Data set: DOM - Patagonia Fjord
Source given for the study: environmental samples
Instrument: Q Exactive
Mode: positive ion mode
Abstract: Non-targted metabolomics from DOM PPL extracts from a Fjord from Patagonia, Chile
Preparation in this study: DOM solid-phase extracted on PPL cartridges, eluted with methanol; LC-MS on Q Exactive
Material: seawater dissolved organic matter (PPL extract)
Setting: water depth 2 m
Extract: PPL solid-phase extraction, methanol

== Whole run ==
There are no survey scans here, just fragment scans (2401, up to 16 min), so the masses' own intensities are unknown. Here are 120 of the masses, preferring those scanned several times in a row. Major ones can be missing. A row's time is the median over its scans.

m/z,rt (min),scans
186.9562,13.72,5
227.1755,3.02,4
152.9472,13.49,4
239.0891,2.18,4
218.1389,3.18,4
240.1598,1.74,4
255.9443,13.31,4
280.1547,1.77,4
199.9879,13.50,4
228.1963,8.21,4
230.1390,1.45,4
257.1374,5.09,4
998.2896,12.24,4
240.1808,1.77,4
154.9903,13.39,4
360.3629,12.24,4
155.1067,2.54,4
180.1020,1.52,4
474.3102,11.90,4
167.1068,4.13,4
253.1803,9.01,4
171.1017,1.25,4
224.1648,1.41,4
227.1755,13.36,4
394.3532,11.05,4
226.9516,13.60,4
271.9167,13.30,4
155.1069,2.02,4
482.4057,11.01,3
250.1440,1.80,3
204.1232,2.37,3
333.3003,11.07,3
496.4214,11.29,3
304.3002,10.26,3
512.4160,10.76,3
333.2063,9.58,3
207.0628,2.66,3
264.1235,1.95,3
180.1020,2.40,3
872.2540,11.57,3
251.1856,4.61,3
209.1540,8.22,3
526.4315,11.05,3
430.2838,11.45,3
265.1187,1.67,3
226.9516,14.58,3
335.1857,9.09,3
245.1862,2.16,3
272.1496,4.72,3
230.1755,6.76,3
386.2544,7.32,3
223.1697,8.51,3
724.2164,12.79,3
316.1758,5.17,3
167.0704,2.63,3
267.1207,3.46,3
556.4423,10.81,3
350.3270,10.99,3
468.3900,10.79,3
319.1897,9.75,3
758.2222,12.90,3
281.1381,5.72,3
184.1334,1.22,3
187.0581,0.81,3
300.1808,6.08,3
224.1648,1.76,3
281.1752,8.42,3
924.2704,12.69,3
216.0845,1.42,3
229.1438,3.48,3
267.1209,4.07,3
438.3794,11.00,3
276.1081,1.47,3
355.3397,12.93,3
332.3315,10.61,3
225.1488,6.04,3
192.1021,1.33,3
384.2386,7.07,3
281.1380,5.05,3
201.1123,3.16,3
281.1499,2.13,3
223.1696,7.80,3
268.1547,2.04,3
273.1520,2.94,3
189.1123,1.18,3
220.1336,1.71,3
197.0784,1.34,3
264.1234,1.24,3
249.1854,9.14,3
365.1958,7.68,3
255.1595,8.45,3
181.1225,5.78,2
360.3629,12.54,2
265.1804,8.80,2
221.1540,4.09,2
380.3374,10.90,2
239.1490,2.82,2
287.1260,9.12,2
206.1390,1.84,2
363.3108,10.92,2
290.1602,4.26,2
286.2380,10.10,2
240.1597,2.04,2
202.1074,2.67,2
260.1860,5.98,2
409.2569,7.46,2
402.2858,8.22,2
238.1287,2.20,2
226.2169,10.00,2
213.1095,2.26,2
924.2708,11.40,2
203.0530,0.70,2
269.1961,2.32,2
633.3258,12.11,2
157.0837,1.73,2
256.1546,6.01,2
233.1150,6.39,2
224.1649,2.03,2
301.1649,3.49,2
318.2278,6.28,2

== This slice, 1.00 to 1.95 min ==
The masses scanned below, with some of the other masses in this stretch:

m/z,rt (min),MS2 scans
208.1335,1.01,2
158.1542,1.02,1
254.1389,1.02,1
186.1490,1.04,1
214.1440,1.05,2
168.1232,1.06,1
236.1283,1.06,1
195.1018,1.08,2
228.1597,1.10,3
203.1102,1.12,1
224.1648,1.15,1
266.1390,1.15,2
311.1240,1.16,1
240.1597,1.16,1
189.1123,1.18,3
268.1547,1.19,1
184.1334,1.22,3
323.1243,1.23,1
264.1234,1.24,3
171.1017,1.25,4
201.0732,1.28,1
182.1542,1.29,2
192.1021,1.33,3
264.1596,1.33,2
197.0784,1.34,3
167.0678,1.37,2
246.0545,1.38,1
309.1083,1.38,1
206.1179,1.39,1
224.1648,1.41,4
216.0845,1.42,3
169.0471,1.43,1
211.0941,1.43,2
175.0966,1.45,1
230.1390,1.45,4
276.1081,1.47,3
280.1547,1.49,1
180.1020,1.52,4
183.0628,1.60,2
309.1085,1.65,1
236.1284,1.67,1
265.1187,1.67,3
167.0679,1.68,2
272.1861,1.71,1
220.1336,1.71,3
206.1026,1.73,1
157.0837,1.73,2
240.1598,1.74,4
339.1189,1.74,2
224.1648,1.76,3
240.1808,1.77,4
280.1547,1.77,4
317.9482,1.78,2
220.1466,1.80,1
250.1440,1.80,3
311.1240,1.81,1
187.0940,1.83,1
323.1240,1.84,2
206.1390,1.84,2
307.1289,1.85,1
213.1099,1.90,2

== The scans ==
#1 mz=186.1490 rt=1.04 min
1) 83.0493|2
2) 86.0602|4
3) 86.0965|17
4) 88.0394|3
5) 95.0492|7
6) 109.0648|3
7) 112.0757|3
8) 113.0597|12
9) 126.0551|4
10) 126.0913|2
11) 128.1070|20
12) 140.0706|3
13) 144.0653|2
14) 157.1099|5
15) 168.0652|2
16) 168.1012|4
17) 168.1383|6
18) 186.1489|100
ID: The ion is C10H20NO2+. (p = 0.99).
Fragment ions:
  186.1489 C10H20NO2+ (precursor)
  168.1383 C10H18NO+ loss of H2O
  128.1070 C7H14NO+ loss of C3H6O
  126.0913 C7H12NO+ loss of C3H8O
  113.0597 C6H9O2+ loss of C4H11N
  112.0757 C6H10NO+ loss of C4H10O
  109.0648 C7H9O+
  95.0492 C6H7O+
  88.0394 C3H6NO2+ loss of C7H14
  86.0965 C5H12N+
  86.0602 C4H8NO+
  83.0493 C5H7O+

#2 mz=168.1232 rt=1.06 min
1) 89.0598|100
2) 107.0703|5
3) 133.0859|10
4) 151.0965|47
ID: [M+NH4]+ of C6H14O4, probably Triethylene glycol, OCCOCCOCCO. (p = 0.81).
Fragment ions:
  151.0965 C6H15O4+ loss of NH3
  107.0703 C4H11O3+ (*OCCOCCO)
  89.0598 C4H9O2+ (*CCOCCO)
Candidates for C6H14O4 [M+NH4]+, with the chance of each:
  Triethylene glycol, OCCOCCOCCO (0.81)
  none of these (0.19)

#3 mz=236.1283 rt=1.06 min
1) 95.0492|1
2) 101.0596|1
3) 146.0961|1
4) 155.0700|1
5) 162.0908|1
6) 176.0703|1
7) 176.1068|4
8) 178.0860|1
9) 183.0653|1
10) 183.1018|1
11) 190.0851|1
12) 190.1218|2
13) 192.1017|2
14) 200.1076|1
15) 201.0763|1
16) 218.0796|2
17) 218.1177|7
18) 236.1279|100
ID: The ion is C13H18NO3+. (p = 1.00).
Fragment ions:
  236.1279 C13H18NO3+ (precursor)
  218.1177 C13H16NO2+ loss of H2O
  200.1076 C13H14NO+ loss of 2 H2O
  192.1017 C11H14NO2+ loss of C2H4O
  190.1218 C12H16NO+ loss of CH2O2
  183.1018 C10H15O3+ loss of C3H3N
  178.0860 C10H12NO2+ loss of C3H6O
  176.1068 C11H14NO+ loss of C2H4O2
  176.0703 C10H10NO2+ loss of C3H8O
  162.0908 C10H12NO+ loss of C3H6O2
  155.0700 C8H11O3+ loss of C5H7N
  146.0961 C10H12N+ loss of C3H6O3
  101.0596 C5H9O2+
  95.0492 C6H7O+

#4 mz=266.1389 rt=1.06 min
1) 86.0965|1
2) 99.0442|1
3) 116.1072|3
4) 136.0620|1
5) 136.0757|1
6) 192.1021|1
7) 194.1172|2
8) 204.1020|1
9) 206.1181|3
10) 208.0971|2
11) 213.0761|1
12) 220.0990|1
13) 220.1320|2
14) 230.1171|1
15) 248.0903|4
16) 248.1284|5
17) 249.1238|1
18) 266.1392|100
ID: The ion is C14H20NO4+. (p = 0.99).
Fragment ions:
  266.1392 C14H20NO4+ (precursor)
  248.1284 C14H18NO3+ loss of H2O
  230.1171 C14H16NO2+ loss of 2 H2O
  208.0971 C11H14NO3+ loss of C3H6O
  206.1181 C12H16NO2+ loss of C2H4O2
  204.1020 C12H14NO2+ loss of C2H6O2
  194.1172 C11H16NO2+ loss of C3H4O2
  192.1021 C11H14NO2+ loss of C3H6O2
  136.0757 C8H10NO+
  116.1072 C6H14NO+
  99.0442 C5H7O2+
  86.0965 C5H12N+

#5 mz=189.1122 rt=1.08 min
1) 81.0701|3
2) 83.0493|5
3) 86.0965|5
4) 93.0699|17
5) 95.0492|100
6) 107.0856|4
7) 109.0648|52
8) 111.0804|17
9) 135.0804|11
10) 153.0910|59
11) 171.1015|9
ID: Likely formula C9H16O4 ([M+H]+, ion C9H17O4+). (p = 0.88).
Fragment ions:
  171.1015 C9H15O3+ loss of H2O
  153.0910 C9H13O2+ loss of 2 H2O
  111.0804 C7H11O+ loss of C2H6O3
  109.0648 C7H9O+
  95.0492 C6H7O+
  93.0699 C7H9+
  83.0493 C5H7O+

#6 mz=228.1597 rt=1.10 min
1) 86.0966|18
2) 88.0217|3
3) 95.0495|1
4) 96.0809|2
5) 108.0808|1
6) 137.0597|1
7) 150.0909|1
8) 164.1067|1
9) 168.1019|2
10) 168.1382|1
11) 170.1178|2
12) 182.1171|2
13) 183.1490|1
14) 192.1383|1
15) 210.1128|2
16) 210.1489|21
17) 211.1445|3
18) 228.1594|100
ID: Likely formula C12H21NO3 ([M+H]+, ion C12H22NO3+). (p = 0.71).
Fragment ions:
  228.1594 C12H22NO3+ (precursor)
  210.1489 C12H20NO2+ loss of H2O
  192.1383 C12H18NO+ loss of 2 H2O
  182.1171 C10H16NO2+ loss of C2H6O
  170.1178 C9H16NO2+ loss of C3H6O
  168.1382 C10H18NO+ loss of C2H4O2
  168.1019 C9H14NO2+ loss of C3H8O
  164.1067 C10H14NO+
  150.0909 C9H12NO+
  108.0808 C7H10N+
  96.0809 C6H10N+
  95.0495 C6H7O+
  86.0966 C5H12N+

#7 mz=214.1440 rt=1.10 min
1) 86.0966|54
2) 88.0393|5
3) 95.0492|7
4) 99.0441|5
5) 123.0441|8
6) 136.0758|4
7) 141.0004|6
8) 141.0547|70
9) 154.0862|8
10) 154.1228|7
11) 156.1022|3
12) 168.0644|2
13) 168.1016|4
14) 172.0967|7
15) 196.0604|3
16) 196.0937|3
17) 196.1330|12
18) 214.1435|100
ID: The ion is C11H20NO3+. (p = 1.00).
Fragment ions:
  214.1435 C11H20NO3+ (precursor)
  196.1330 C11H18NO2+ loss of H2O
  172.0967 C8H14NO3+ loss of C3H6
  168.1016 C9H14NO2+ loss of C2H6O
  156.1022 C8H14NO2+ loss of C3H6O
  154.1228 C9H16NO+ loss of C2H4O2
  154.0862 C8H12NO2+ loss of C3H8O
  141.0547 C7H9O3+ loss of C4H11N
  136.0758 C8H10NO+
  99.0441 C5H7O2+
  95.0492 C6H7O+
  88.0393 C3H6NO2+
  86.0966 C5H12N+

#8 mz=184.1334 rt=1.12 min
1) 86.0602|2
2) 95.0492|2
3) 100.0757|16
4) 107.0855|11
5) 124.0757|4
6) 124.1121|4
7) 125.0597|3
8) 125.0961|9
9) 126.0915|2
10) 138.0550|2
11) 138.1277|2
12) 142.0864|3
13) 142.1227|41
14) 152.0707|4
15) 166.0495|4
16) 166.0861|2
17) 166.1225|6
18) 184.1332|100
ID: The ion is C10H18NO2+. (p = 0.99).
Fragment ions:
  184.1332 C10H18NO2+ (precursor)
  166.1225 C10H16NO+ loss of H2O
  142.1227 C8H16NO+ loss of C2H2O
  142.0864 C7H12NO2+ loss of C3H6
  138.1277 C9H16N+ loss of CH2O2
  126.0915 C7H12NO+ loss of C3H6O
  125.0961 C8H13O+ loss of C2H5NO
  125.0597 C7H9O2+ loss of C3H9N
  124.1121 C8H14N+ loss of C2H4O2
  124.0757 C7H10NO+ loss of C3H8O
  107.0855 C8H11+ loss of C2H7NO2
  100.0757 C5H10NO+ loss of C5H8O
  95.0492 C6H7O+ loss of C4H11NO
  86.0602 C4H8NO+ loss of C6H10O

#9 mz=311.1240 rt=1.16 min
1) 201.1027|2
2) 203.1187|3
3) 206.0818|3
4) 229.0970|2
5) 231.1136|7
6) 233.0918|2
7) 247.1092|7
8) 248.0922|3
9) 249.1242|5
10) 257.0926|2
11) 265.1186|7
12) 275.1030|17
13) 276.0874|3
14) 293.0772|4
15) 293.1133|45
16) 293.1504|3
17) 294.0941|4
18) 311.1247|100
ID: Likely formula C14H18N2O6 ([M+H]+, ion C14H19N2O6+). (p = 0.87).
Fragment ions:
  311.1247 C14H19N2O6+ (precursor)
  293.1133 C14H17N2O5+ loss of H2O
  276.0874 C14H14NO5+ loss of H2O + NH3
  275.1030 C14H15N2O4+ loss of 2 H2O
  265.1186 C13H17N2O4+ loss of CH2O2
  257.0926 C14H13N2O3+ loss of 3 H2O
  249.1242 C13H17N2O3+ loss of CH2O3
  248.0922 C13H14NO4+ loss of CH5NO2
  233.0918 C12H13N2O3+ loss of C2H6O3
  231.1136 C13H15N2O2+ loss of CH4O4
  229.0970 C13H13N2O2+
  206.0818 C11H12NO3+
  203.1187 C12H15N2O+
  201.1027 C12H13N2O+

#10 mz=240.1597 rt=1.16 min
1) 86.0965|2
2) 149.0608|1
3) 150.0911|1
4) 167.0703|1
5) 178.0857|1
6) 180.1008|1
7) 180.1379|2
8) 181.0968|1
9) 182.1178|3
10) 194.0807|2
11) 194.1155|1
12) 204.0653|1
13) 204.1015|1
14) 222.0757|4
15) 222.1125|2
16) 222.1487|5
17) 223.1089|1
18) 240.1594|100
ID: The ion is C13H22NO3+. (p = 0.99).
Fragment ions:
  240.1594 C13H22NO3+ (precursor)
  222.1487 C13H20NO2+ loss of H2O
  182.1178 C10H16NO2+ loss of C3H6O
  180.1379 C11H18NO+ loss of C2H4O2
  178.0857 C10H12NO2+
  167.0703 C9H11O3+ loss of C4H11N
  150.0911 C9H12NO+ loss of C4H10O2
  86.0965 C5H12N+

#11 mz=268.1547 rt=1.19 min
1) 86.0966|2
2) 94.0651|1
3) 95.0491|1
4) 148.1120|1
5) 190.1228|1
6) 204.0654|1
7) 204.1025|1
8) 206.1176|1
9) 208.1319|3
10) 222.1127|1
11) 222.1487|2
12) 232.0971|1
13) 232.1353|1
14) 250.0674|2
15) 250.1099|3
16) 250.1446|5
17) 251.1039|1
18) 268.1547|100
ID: The ion is C14H22NO4+. This ion alone may not settle the call. (p = 0.98).
Fragment ions:
  268.1547 C14H22NO4+ (precursor)
  250.1446 C14H20NO3+ loss of H2O
  222.1487 C13H20NO2+ loss of CH2O2
  222.1127 C12H16NO3+ loss of C2H6O
  206.1176 C12H16NO2+ loss of C2H6O2
  204.1025 C12H14NO2+
  190.1228 C12H16NO+ loss of C2H6O3
  148.1120 C10H14N+
  95.0491 C6H7O+
  94.0651 C6H8N+
  86.0966 C5H12N+

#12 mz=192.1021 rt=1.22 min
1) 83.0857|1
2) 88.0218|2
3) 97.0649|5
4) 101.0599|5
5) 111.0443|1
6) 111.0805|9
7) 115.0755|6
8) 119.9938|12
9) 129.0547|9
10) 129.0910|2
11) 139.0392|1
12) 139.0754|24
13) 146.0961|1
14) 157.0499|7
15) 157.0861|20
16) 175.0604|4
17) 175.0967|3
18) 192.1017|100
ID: Tentative composition C11H14NO2+.

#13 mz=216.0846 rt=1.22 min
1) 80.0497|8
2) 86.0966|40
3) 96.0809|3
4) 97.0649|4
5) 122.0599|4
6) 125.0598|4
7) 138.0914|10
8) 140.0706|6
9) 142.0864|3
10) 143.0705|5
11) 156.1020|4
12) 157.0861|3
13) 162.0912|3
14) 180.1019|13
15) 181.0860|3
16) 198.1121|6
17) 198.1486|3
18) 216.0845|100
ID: Fragments with one fitting formula: 122.0599 C7H8NO+, 86.0966 C5H12N+, 80.0497 C5H6N+. Possible markers: 86.0966 (leucine or isoleucine immonium).

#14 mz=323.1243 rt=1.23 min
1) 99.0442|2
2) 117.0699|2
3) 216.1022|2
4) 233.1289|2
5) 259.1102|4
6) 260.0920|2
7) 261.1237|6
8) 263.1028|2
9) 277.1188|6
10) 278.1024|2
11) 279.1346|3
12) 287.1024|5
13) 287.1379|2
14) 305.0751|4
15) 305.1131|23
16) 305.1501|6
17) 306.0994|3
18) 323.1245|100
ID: The ion is C15H19N2O6+. (p = 0.99).
Fragment ions:
  323.1245 C15H19N2O6+ (precursor)
  305.1131 C15H17N2O5+ loss of H2O
  287.1024 C15H15N2O4+ loss of 2 H2O
  279.1346 C14H19N2O4+ loss of CO2
  278.1024 C14H16NO5+ loss of CH3NO
  277.1188 C14H17N2O4+ loss of CH2O2
  263.1028 C13H15N2O4+ loss of C2H4O2
  261.1237 C14H17N2O3+ loss of CH2O3
  260.0920 C14H14NO4+ loss of CH5NO2
  233.1289 C13H17N2O2+ loss of C2H2O4
  216.1022 C13H14NO2+
  117.0699 C9H9+
  99.0442 C5H7O2+

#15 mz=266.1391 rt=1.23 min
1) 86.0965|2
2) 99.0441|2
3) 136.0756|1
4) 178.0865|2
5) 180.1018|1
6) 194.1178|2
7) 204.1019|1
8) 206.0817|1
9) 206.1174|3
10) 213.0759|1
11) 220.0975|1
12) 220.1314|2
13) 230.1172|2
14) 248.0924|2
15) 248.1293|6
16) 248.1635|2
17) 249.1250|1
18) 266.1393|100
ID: The ion is C14H20NO4+. (p = 0.99).
Fragment ions:
  266.1393 C14H20NO4+ (precursor)
  230.1172 C14H16NO2+ loss of 2 H2O
  220.0975 C12H14NO3+ loss of C2H6O
  206.1174 C12H16NO2+ loss of C2H4O2
  206.0817 C11H12NO3+ loss of C3H8O
  204.1019 C12H14NO2+ loss of C2H6O2
  194.1178 C11H16NO2+ loss of C3H4O2
  180.1018 C10H14NO2+ loss of C4H6O2
  178.0865 C10H12NO2+ loss of C4H8O2
  136.0756 C8H10NO+
  99.0441 C5H7O2+
  86.0965 C5H12N+

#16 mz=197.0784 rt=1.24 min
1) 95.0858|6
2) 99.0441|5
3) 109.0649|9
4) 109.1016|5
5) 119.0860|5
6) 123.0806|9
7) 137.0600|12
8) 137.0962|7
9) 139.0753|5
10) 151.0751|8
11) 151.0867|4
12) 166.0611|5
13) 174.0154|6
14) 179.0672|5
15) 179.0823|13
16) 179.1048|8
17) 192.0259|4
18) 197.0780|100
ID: The ion is C8H14NaO4+. This ion alone may not settle the call.

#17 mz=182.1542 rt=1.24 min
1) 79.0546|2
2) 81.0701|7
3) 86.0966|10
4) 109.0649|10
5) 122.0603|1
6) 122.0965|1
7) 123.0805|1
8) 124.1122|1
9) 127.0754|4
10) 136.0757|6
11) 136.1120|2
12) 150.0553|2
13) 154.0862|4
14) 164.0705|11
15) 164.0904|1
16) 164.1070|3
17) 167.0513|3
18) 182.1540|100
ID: The ion is C11H20NO+.

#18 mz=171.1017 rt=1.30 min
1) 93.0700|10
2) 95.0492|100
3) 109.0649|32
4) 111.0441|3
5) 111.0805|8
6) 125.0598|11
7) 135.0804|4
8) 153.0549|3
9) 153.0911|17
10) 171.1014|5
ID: This mass peaks at the same time as that of scan 5, and together they fit one molecule, C9H16O4, as [M+H]+ there and [M+H-H2O]+ here. That would make the ion C9H15O3+.
Fragment ions:
  171.1014 C9H15O3+ (precursor)
  153.0911 C9H13O2+ loss of H2O
  125.0598 C7H9O2+ loss of C2H6O
  111.0805 C7H11O+ loss of C2H4O2
  109.0649 C7H9O+ loss of C2H6O2
  95.0492 C6H7O+ loss of C3H8O2
  93.0700 C7H9+ loss of C2H6O3
Candidates for C9H14O3 [M+H]+, with the chance of each:
  nonane-2,5,8-trione, CC(=O)CCC(=O)CCC(C)=O (0.11)
  none of these (0.89)

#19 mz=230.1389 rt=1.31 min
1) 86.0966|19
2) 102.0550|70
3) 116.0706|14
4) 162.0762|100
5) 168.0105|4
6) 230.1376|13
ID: Likely formula C11H19NO4 ([M+H]+, ion C11H20NO4+). (p = 0.89).
Fragment ions:
  230.1376 C11H20NO4+ (precursor)
  162.0762 C6H12NO4+ loss of C5H8
  116.0706 C5H10NO2+
  102.0550 C4H8NO2+
  86.0966 C5H12N+

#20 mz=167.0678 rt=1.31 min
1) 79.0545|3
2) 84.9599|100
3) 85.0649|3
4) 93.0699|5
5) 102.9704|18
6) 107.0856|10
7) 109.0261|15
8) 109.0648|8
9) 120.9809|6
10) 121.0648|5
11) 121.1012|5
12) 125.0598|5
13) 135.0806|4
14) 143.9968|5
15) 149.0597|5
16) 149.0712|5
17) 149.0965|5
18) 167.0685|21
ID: Tentative composition C7H12NaO3+. Much of the strong signal is not assigned to this ion.

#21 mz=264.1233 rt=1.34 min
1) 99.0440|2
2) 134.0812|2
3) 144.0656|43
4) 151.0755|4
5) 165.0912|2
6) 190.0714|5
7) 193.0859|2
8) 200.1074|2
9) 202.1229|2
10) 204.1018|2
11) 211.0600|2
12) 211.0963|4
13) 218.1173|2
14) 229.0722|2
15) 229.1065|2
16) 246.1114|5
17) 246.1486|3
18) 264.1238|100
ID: The ion is C14H18NO4+. (p = 0.99).
Fragment ions:
  264.1238 C14H18NO4+ (precursor)
  218.1173 C13H16NO2+ loss of CH2O2
  211.0963 C11H15O4+ loss of C3H3N
  200.1074 C13H14NO+ loss of CH2O2 + H2O
  165.0912 C10H13O2+ loss of C4H5NO2
  151.0755 C9H11O2+
  144.0656 C6H10NO3+
  99.0440 C5H7O2+

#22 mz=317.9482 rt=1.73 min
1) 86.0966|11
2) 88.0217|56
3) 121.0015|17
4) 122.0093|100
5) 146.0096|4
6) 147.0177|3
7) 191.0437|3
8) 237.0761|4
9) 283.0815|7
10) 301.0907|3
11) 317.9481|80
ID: Fragments with one fitting formula: 86.0966 C5H12N+.

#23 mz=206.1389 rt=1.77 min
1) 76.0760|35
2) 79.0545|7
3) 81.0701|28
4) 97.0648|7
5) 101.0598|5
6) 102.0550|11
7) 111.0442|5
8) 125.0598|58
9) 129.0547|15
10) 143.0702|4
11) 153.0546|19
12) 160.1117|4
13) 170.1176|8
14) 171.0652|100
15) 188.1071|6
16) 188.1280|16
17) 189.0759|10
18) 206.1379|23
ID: The ion is C9H20NO4+. (p = 1.00).
Fragment ions:
  206.1379 C9H20NO4+ (precursor)
  188.1280 C9H18NO3+ loss of H2O
  170.1176 C9H16NO2+ loss of 2 H2O
  143.0702 C7H11O3+
  129.0547 C6H9O3+
  125.0598 C7H9O2+
  111.0442 C6H7O2+
  102.0550 C4H8NO2+
  101.0598 C5H9O2+
  97.0648 C6H9O+
  81.0701 C6H9+
  79.0545 C6H7+
  76.0760 C3H10NO+

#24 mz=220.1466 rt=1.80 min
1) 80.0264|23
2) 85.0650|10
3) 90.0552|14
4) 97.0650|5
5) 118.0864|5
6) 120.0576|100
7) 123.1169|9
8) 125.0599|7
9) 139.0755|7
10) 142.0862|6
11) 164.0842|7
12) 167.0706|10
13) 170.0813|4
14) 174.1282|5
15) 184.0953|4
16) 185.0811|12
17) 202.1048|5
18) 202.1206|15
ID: Likely formula C11H22ClNO ([M+H]+, ion C11H23ClNO+). This scan alone may not settle the call. (p = 0.74).
Fragment ions:
  164.0842 C7H15ClNO+ loss of C4H8
  123.1169 C9H15+
  120.0576 C5H11ClN+
  97.0650 C6H9O+
  85.0650 C5H9O+
  80.0264 C2H7ClN+
Candidates for C11H22ClNO [M+H]+, with the chance of each:
  CC1(C)CC(O)CC(C)(C)N1CCCl (in silico) (0.13)
  none of these (0.87)

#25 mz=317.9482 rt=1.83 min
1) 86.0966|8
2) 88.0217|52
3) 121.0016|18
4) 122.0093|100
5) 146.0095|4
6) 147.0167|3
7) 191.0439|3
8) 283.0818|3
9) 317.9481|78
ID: Fragments with one fitting formula: 86.0966 C5H12N+.

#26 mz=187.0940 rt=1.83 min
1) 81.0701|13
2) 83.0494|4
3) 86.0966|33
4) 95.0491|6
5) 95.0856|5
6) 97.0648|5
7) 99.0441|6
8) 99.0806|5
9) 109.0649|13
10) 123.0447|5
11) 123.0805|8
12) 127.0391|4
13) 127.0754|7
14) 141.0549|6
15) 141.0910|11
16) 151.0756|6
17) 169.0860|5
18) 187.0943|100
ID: Fragments with one fitting formula: 141.0549 C7H9O3+, 127.0391 C6H7O3+.

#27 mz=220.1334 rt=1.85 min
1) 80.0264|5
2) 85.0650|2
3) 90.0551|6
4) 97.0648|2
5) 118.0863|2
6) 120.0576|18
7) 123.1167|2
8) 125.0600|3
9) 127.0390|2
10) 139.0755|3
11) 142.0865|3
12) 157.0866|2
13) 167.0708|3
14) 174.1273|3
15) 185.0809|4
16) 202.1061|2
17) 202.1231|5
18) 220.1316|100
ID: Neutral losses: H2O to 202.1231, CH2O2 to 174.1273, C6H6 to 142.0865. Fragments with one fitting formula: 174.1273 C12H16N+, 142.0865 C7H12NO2+, 139.0755 C8H11O2+, 125.0600 C7H9O2+, 123.1167 C9H15+, 97.0648 C6H9O+, 90.0551 C3H8NO2+, 85.0650 C5H9O+.

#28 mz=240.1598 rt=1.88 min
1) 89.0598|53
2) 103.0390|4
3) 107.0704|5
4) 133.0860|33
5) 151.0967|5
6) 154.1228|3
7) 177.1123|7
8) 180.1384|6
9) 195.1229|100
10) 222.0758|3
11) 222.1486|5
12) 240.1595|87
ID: The ion is C13H22NO3+. This scan alone may not settle the call.

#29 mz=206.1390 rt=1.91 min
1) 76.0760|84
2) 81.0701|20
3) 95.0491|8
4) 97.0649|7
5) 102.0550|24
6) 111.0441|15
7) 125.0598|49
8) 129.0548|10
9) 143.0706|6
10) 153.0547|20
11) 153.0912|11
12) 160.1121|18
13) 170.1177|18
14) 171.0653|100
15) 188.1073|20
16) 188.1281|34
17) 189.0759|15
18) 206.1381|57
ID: The ion is C9H20NO4+. (p = 1.00).
Fragment ions:
  206.1381 C9H20NO4+ (precursor)
  188.1281 C9H18NO3+ loss of H2O
  170.1177 C9H16NO2+ loss of 2 H2O
  153.0912 C9H13O2+ loss of 2 H2O + NH3
  143.0706 C7H11O3+
  129.0548 C6H9O3+
  125.0598 C7H9O2+
  111.0441 C6H7O2+
  102.0550 C4H8NO2+
  97.0649 C6H9O+
  95.0491 C6H7O+
  81.0701 C6H9+
  76.0760 C3H10NO+

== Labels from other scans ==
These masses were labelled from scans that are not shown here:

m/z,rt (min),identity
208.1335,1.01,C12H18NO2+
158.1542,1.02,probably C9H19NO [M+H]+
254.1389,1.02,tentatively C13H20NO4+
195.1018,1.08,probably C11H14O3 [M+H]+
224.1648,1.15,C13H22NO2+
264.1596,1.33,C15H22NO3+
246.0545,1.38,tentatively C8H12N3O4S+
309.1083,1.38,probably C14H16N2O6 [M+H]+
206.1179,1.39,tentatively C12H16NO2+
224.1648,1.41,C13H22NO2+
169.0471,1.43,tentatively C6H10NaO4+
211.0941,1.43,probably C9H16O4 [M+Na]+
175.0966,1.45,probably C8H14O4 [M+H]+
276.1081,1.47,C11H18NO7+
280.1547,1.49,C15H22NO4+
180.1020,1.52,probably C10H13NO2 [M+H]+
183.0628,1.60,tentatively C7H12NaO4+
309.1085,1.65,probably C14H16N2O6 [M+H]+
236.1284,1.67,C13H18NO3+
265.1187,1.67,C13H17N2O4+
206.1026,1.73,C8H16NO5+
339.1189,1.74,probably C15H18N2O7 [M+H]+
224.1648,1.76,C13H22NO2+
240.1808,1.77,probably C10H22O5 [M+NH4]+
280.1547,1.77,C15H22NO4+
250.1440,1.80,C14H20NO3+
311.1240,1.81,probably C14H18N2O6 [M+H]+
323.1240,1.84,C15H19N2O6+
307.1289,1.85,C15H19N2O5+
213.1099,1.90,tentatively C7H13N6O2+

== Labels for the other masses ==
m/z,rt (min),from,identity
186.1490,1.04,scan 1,C10H20NO2+
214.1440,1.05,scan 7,C11H20NO3+
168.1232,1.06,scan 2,"likely Triethylene glycol, C6H14O4 [M+NH4]+, usually a lab contaminant"
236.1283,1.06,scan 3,C13H18NO3+
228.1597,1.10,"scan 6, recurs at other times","probably C12H21NO3 [M+H]+ (perhaps background, or a peak's tail)"
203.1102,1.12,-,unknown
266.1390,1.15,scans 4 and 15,C14H20NO4+
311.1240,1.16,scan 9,probably C14H18N2O6 [M+H]+
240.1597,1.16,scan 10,C13H22NO3+
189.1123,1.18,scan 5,probably C9H16O4 [M+H]+
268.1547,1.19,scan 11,probably C14H22NO4+
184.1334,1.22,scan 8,C10H18NO2+
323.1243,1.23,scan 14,C15H19N2O6+
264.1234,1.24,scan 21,C14H18NO4+
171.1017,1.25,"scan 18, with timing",probably [M+H-H2O]+ of the molecule that gives 189.1123 (C9H16O4)
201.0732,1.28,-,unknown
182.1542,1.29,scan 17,probably C11H20NO+
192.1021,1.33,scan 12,tentatively C11H14NO2+
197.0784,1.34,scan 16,probably C8H14NaO4+
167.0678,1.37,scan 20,tentatively C7H12NaO3+ (the spectrum may be mixed)
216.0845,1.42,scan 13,unknown
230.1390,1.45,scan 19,probably C11H19NO4 [M+H]+
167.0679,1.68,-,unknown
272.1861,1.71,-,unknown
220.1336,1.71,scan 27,unknown
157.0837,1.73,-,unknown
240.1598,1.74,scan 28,probably C13H22NO3+
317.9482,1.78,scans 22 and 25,unknown
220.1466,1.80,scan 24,probably C11H22ClNO [M+H]+
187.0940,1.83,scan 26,unknown
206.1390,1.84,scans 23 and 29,C9H20NO4+

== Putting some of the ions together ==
- At 1.18 min, 2 masses probably come from one molecule, C9H16O4: 189.1123 [M+H]+ and 171.1017 [M+H-H2O]+.